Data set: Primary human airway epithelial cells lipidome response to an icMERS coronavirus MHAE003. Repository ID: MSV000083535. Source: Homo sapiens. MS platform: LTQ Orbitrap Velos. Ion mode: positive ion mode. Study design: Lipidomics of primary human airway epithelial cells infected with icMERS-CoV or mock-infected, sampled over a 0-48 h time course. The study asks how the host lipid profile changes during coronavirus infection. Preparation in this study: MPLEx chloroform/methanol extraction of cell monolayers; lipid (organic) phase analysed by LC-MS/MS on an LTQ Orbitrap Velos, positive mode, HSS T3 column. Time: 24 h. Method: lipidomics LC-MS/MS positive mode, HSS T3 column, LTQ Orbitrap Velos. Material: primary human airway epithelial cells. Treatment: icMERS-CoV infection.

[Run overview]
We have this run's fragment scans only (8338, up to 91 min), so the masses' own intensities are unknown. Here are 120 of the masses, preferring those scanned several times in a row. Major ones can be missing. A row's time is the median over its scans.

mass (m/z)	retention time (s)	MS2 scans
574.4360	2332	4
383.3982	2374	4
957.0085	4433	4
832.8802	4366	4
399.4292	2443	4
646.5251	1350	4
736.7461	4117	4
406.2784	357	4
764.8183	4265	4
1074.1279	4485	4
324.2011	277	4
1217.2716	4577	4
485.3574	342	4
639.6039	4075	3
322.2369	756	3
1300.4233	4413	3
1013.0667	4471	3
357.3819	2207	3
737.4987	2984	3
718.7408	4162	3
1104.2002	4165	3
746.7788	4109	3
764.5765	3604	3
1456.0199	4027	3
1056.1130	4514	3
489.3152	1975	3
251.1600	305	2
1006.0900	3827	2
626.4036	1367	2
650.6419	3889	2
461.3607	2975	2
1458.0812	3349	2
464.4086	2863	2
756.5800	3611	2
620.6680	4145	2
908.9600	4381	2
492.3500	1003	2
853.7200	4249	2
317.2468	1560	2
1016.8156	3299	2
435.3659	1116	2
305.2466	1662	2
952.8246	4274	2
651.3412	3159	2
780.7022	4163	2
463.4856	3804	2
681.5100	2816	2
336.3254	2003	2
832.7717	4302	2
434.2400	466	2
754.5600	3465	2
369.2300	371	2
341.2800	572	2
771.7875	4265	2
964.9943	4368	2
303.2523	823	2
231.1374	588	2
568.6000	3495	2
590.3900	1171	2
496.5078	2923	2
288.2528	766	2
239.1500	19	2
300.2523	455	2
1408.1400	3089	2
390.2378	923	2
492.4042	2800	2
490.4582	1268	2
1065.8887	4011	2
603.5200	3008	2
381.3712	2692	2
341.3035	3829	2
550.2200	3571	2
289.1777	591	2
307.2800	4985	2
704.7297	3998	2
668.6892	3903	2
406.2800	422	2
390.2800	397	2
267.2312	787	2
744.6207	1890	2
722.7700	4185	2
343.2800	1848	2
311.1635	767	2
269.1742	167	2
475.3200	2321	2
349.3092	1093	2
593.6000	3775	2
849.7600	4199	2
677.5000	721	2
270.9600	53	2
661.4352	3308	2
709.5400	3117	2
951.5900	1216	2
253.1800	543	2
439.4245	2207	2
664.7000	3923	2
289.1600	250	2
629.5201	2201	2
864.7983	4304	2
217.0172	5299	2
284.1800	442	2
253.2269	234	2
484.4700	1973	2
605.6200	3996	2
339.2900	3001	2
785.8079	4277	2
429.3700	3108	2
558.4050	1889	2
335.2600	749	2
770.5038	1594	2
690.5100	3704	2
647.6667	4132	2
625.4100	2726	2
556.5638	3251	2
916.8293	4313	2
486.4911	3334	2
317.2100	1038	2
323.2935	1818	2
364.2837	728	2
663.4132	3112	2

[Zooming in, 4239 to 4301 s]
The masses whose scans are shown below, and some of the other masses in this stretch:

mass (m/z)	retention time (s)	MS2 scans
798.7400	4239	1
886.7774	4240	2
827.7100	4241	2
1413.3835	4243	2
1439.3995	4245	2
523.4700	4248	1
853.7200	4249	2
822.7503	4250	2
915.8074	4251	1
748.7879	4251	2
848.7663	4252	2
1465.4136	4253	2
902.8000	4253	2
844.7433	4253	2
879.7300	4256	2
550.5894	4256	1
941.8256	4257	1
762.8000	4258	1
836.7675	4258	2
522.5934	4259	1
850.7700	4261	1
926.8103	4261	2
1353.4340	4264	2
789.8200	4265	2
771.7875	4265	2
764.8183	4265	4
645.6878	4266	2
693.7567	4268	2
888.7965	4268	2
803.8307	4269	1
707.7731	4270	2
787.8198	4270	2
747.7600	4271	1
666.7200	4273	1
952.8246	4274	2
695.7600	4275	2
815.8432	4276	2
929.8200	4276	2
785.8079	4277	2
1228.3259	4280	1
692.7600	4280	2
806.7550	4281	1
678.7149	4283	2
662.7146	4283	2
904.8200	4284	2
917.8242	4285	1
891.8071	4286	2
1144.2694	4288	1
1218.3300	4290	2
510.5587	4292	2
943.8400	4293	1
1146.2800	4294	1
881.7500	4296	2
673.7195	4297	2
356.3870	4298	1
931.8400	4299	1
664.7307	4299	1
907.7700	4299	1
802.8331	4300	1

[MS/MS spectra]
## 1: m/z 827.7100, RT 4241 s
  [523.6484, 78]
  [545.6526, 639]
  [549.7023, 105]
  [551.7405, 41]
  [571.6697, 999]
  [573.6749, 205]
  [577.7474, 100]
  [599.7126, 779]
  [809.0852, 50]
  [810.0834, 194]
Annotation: Ion formula C51H96NaO6+; adduct and structure open. This scan alone may not settle the call.

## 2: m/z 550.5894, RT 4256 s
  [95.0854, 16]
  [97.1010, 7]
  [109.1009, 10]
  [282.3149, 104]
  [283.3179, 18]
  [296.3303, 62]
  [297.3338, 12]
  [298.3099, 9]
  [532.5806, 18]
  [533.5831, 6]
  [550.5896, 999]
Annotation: Ion formula C37H76NO+; adduct and structure open. (p = 0.93).
Assigned peaks: m/z 95.0854 C7H11+; m/z 97.1010 C7H13+; m/z 109.1009 C8H13+; m/z 282.3149 C19H40N+; m/z 296.3303 C20H42N+; m/z 298.3099 C19H40NO+; m/z 532.5806 C37H74N+ loss of H2O; m/z 550.5896 precursor

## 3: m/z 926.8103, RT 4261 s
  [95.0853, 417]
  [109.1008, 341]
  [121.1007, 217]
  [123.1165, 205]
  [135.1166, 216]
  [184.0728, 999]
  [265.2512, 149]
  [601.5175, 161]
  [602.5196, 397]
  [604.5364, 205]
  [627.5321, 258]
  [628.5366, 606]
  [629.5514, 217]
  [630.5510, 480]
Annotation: Lipid: TG 56:5 (C59H104O6, [M+NH4]+). Sum composition; the individual chains are not resolved.
Assigned peaks: m/z 95.0853 C7H11+; m/z 109.1008 C8H13+; m/z 121.1007 C9H13+; m/z 123.1165 C9H15+; m/z 135.1166 C10H15+; m/z 265.2512 C18H33O+; m/z 601.5175 C39H69O4+; m/z 627.5321 C41H71O4+; m/z 628.5366 C41H72O4+•; m/z 629.5514 C41H73O4+

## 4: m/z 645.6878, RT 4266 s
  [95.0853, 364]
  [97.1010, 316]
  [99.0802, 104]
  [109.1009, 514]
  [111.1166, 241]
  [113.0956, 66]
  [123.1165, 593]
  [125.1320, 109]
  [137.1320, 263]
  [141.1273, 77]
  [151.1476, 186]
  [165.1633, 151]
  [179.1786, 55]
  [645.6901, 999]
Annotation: By mass alone: 165.1633 C12H21+, 151.1476 C11H19+, 137.1320 C10H17+, 125.1320 C9H17+, 123.1165 C9H15+, 111.1166 C8H15+, 109.1009 C8H13+, 97.1010 C7H13+, 95.0853 C7H11+. Ranked ion formulas (unconfirmed): C45H89O+, score 0.41.

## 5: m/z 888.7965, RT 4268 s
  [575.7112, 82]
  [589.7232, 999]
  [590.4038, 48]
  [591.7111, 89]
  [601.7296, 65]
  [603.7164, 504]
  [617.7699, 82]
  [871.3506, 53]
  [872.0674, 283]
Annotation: Best ion formula, uncertain: C56H106NO6+.

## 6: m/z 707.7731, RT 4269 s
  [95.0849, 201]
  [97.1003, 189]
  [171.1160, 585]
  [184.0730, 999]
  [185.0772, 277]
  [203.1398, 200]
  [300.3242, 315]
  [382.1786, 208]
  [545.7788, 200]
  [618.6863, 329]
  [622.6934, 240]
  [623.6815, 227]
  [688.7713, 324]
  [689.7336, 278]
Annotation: By mass alone: 171.1160 C13H15+, 97.1003 C7H13+, 95.0849 C7H11+.

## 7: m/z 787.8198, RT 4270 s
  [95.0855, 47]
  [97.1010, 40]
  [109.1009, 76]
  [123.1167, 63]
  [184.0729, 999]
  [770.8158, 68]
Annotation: By mass alone: 123.1167 C9H15+, 109.1009 C8H13+.

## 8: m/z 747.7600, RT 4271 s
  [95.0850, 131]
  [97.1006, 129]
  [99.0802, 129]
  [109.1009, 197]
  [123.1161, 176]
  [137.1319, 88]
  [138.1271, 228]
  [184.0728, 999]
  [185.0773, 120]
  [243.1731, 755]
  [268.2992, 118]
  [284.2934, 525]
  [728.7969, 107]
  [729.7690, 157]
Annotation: By mass alone: 138.1271 C9H16N+, 137.1319 C10H17+, 123.1161 C9H15+, 109.1009 C8H13+, 97.1006 C7H13+, 95.0850 C7H11+.

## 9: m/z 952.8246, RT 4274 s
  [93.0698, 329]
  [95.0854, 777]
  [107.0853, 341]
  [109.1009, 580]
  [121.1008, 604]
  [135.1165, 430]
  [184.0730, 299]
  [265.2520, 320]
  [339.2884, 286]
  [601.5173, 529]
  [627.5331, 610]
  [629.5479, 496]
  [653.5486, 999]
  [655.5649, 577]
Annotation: triacylglycerol; TG 58:6; C61H106O6; [M+NH4]+.
Assigned peaks: m/z 93.0698 C7H9+; m/z 95.0854 C7H11+; m/z 107.0853 C8H11+; m/z 109.1009 C8H13+; m/z 121.1008 C9H13+; m/z 135.1165 C10H15+; m/z 265.2520 C18H33O+; m/z 339.2884 C21H39O3+; m/z 601.5173 C39H69O4+; m/z 627.5331 C41H71O4+; m/z 629.5479 C41H73O4+; m/z 653.5486 C43H73O4+; m/z 655.5649 C43H75O4+

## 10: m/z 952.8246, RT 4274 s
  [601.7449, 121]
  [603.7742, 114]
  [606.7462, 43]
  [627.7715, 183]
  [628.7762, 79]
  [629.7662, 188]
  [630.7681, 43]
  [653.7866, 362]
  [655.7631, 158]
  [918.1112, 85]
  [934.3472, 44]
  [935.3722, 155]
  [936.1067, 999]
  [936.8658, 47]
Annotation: Best ion formula, uncertain: C61H110NO6+. This scan alone may not settle the call.

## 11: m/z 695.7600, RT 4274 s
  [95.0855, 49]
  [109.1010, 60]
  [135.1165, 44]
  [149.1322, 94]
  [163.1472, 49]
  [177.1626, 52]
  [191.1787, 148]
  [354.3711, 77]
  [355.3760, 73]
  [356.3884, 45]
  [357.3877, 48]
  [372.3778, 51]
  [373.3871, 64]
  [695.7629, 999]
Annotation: By mass alone: 163.1472 C12H19+, 149.1322 C11H17+, 135.1165 C10H15+, 109.1010 C8H13+, 95.0855 C7H11+.

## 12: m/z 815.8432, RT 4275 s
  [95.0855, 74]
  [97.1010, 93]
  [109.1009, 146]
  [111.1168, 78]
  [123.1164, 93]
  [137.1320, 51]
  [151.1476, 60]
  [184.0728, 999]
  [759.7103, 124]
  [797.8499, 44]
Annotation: By mass alone: 151.1476 C11H19+, 137.1320 C10H17+, 123.1164 C9H15+, 111.1168 C8H15+, 109.1009 C8H13+, 97.1010 C7H13+, 95.0855 C7H11+.

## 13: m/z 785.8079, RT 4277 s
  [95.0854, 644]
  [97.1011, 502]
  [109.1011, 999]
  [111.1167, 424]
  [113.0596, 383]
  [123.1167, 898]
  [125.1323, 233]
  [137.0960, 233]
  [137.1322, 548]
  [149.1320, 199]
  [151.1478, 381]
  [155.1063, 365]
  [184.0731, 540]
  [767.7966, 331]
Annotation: Mass differences fit H2O to 767.7966. By mass alone: 151.1478 C11H19+, 149.1320 C11H17+, 137.1322 C10H17+, 125.1323 C9H17+, 123.1167 C9H15+, 111.1167 C8H15+, 109.1011 C8H13+, 97.1011 C7H13+, 95.0854 C7H11+.

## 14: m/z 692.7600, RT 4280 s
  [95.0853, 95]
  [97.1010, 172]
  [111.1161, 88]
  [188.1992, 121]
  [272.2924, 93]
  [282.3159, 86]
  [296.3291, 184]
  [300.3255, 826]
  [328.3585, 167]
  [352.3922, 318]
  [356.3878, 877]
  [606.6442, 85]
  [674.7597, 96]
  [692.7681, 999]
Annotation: Likely inorganic or metal-containing ion. This scan alone may not settle the call. (p = 0.78)

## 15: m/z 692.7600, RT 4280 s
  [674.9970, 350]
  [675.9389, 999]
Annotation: Likely inorganic or metal-containing ion. This scan alone may not settle the call. (p = 0.76)

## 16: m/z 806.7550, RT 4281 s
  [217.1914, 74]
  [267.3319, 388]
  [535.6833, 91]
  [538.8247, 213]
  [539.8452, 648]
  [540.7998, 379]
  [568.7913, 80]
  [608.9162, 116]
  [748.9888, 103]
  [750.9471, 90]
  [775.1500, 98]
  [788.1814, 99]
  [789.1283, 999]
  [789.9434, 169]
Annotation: Best ion formula, uncertain: C51H100NO5+. This scan alone may not settle the call.

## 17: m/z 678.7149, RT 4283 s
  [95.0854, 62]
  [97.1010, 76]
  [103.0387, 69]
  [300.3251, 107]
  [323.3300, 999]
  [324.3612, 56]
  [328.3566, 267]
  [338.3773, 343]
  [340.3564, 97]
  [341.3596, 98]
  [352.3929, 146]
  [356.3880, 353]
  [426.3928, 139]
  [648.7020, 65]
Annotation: Best ion formula, uncertain: C45H92NO2+. This scan alone may not settle the call. (p = 0.65).
Assigned peaks: m/z 95.0854 C7H11+; m/z 97.1010 C7H13+; m/z 300.3251 C19H42NO+; m/z 323.3300 C22H43O+; m/z 324.3612 C22H46N+; m/z 328.3566 C21H46NO+; m/z 338.3773 C23H48N+; m/z 340.3564 C22H46NO+; m/z 352.3929 C24H50N+; m/z 356.3880 C23H50NO+; m/z 648.7020 C44H90NO+ loss of CH2O

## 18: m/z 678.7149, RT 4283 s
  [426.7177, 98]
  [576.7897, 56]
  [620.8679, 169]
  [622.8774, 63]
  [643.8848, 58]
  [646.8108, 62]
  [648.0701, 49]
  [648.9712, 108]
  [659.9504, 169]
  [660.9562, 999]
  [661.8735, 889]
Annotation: Best ion formula, uncertain: C45H92NO2+. This scan alone may not settle the call.

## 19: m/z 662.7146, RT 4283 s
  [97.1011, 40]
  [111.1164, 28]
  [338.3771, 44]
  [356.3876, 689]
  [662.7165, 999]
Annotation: Ranked ion formulas (unconfirmed): C45H92NO+, score 0.80. If C45H92NO+: assigned product ions: 356.3876 C23H50NO+, 338.3771 C23H48N+, 111.1164 C8H15+, 97.1011 C7H13+.

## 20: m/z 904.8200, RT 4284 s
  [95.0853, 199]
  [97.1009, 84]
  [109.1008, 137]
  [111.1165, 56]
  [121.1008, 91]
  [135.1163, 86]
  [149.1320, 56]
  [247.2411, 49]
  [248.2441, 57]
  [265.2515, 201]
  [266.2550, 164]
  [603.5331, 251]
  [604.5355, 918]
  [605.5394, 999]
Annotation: Best ion formula, uncertain: C57H108NO6+. What was isolated is the M+2 isotope of that ion. (p = 0.79)

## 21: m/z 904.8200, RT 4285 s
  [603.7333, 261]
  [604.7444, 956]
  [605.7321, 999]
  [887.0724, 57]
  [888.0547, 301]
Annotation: Best ion formula, uncertain: C57H108NO6+. What was isolated is the M+2 isotope of that ion.

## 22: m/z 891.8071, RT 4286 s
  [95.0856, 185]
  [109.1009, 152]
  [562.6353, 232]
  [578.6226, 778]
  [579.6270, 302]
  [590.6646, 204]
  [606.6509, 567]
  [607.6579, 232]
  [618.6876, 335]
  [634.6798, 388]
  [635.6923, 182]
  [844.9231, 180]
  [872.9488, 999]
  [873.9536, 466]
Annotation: By mass alone: 109.1009 C8H13+, 95.0856 C7H11+.

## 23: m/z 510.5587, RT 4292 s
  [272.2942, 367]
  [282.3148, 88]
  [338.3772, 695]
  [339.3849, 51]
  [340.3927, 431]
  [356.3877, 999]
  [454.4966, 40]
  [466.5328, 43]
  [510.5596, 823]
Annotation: Ion C34H72NO+, likely [M]+ of C34H72NO; structure open. (p = 0.76).
Structure candidates for C34H72NO [M]+, most likely first: CCCCCCCCCCCCCCCCC[N+](CCO)(CCCC)CCCCCCCCCCC (in silico): 14%; not listed: 86%
Assigned peaks: m/z 272.2942 C17H38NO+; m/z 282.3148 C19H40N+; m/z 338.3772 C23H48N+; m/z 340.3927 C23H50N+; m/z 356.3877 C23H50NO+; m/z 454.4966 C30H64NO+ loss of C4H8; m/z 466.5328 C32H68N+ loss of C2H4O; m/z 510.5596 precursor

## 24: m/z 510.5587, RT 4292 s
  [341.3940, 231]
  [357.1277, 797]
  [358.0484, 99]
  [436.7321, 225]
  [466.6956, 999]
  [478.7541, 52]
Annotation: Ion formula C34H72NO+; adduct and structure open. This scan alone may not settle the call.

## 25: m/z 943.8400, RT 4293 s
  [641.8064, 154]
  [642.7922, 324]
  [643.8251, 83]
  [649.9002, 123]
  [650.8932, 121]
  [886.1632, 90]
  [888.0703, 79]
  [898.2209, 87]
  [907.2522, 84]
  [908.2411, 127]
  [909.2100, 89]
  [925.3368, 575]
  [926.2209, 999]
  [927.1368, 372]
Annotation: Best ion formula, uncertain: C59H111N2O6+. This ion alone may not settle the call.

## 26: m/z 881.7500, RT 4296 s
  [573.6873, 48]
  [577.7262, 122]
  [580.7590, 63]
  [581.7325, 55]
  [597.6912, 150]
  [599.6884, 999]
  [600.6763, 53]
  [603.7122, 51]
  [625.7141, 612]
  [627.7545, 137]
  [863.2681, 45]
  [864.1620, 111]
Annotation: Ion formula C55H102NaO6+; adduct and structure open. This scan alone may not settle the call.

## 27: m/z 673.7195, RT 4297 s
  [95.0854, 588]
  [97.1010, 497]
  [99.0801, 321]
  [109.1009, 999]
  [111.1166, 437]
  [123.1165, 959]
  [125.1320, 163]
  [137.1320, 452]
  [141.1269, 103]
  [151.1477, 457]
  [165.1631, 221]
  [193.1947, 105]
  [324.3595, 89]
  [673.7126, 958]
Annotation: By mass alone: 165.1631 C12H21+, 151.1477 C11H19+, 137.1320 C10H17+, 125.1320 C9H17+, 123.1165 C9H15+, 111.1166 C8H15+, 109.1009 C8H13+, 97.1010 C7H13+, 95.0854 C7H11+. Ranked ion formulas (unconfirmed): C47H93O+, score 0.50.

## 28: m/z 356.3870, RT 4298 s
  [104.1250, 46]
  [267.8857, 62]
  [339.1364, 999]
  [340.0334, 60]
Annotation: Best ion formula, uncertain: C23H50NO+. This scan alone may not settle the call. Some main peaks are unassigned, so the spectrum may be mixed.

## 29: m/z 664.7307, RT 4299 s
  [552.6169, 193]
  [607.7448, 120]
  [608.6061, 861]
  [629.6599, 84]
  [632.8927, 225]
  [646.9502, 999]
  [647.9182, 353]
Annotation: Likely inorganic or metal-containing ion. (p = 0.80)

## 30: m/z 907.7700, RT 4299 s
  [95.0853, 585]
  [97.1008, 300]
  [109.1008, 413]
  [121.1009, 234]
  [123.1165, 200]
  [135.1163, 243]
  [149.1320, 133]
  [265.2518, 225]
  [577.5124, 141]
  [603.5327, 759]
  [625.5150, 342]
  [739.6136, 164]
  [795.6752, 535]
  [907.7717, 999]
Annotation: Best ion formula, uncertain: C57H104NaO6+.
Assigned peaks: m/z 95.0853 C7H11+; m/z 97.1008 C7H13+; m/z 109.1008 C8H13+; m/z 121.1009 C9H13+; m/z 123.1165 C9H15+; m/z 135.1163 C10H15+; m/z 149.1320 C11H17+; m/z 265.2518 C18H33O+; m/z 577.5124 C35H70NaO4+; m/z 907.7717 precursor

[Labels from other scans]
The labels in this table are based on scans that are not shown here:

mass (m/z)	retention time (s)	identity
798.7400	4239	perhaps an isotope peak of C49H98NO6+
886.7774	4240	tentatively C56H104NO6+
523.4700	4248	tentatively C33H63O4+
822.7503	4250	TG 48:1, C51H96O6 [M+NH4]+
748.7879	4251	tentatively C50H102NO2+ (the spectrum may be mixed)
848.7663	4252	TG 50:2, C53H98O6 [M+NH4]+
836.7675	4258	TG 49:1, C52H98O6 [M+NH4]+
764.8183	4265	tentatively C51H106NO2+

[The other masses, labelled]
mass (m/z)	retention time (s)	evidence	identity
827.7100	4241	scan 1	probably C51H96NaO6+
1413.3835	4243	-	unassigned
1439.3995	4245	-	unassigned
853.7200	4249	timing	probably [M+Na]+ of the molecule that gives 848.7663 (TG 50:2)
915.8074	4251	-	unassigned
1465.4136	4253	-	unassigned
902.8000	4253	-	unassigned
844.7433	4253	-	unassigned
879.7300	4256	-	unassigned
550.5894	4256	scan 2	C37H76NO+
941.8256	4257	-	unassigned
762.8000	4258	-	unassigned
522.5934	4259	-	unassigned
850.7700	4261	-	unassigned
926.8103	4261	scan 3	TG 56:5, C59H104O6 [M+NH4]+
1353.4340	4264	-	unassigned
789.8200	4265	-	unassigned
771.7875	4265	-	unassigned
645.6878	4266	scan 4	unassigned
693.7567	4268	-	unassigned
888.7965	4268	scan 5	tentatively C56H106NO6+
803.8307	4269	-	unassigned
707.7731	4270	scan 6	unassigned
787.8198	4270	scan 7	unassigned
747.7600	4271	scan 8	unassigned
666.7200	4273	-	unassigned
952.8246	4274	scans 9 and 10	TG 58:6, C61H106O6 [M+NH4]+
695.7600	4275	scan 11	unassigned
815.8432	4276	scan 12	unassigned
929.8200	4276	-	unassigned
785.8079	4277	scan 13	unassigned
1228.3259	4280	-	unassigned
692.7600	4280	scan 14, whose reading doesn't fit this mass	unassigned
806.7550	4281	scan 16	tentatively C51H100NO5+
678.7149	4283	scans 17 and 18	tentatively C45H92NO2+
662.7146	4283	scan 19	unassigned
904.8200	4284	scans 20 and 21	perhaps an isotope peak of C57H108NO6+
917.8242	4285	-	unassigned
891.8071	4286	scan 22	unassigned
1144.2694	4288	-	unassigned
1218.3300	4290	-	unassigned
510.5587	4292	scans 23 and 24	probably C34H72NO [M]+
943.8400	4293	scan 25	tentatively C59H111N2O6+
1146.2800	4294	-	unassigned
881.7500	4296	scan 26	probably C55H102NaO6+
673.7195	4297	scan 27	unassigned
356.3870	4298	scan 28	tentatively C23H50NO+ (the spectrum may be mixed)
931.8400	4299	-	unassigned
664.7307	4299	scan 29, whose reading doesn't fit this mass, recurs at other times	unassigned (perhaps background, or a peak's tail)
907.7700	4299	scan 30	tentatively C57H104NaO6+
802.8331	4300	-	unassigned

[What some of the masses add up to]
- At 4252 s, 2 masses probably come from one molecule, TG 50:2 (C53H98O6): 848.7663 [M+NH4]+ and 853.7200 [M+Na]+.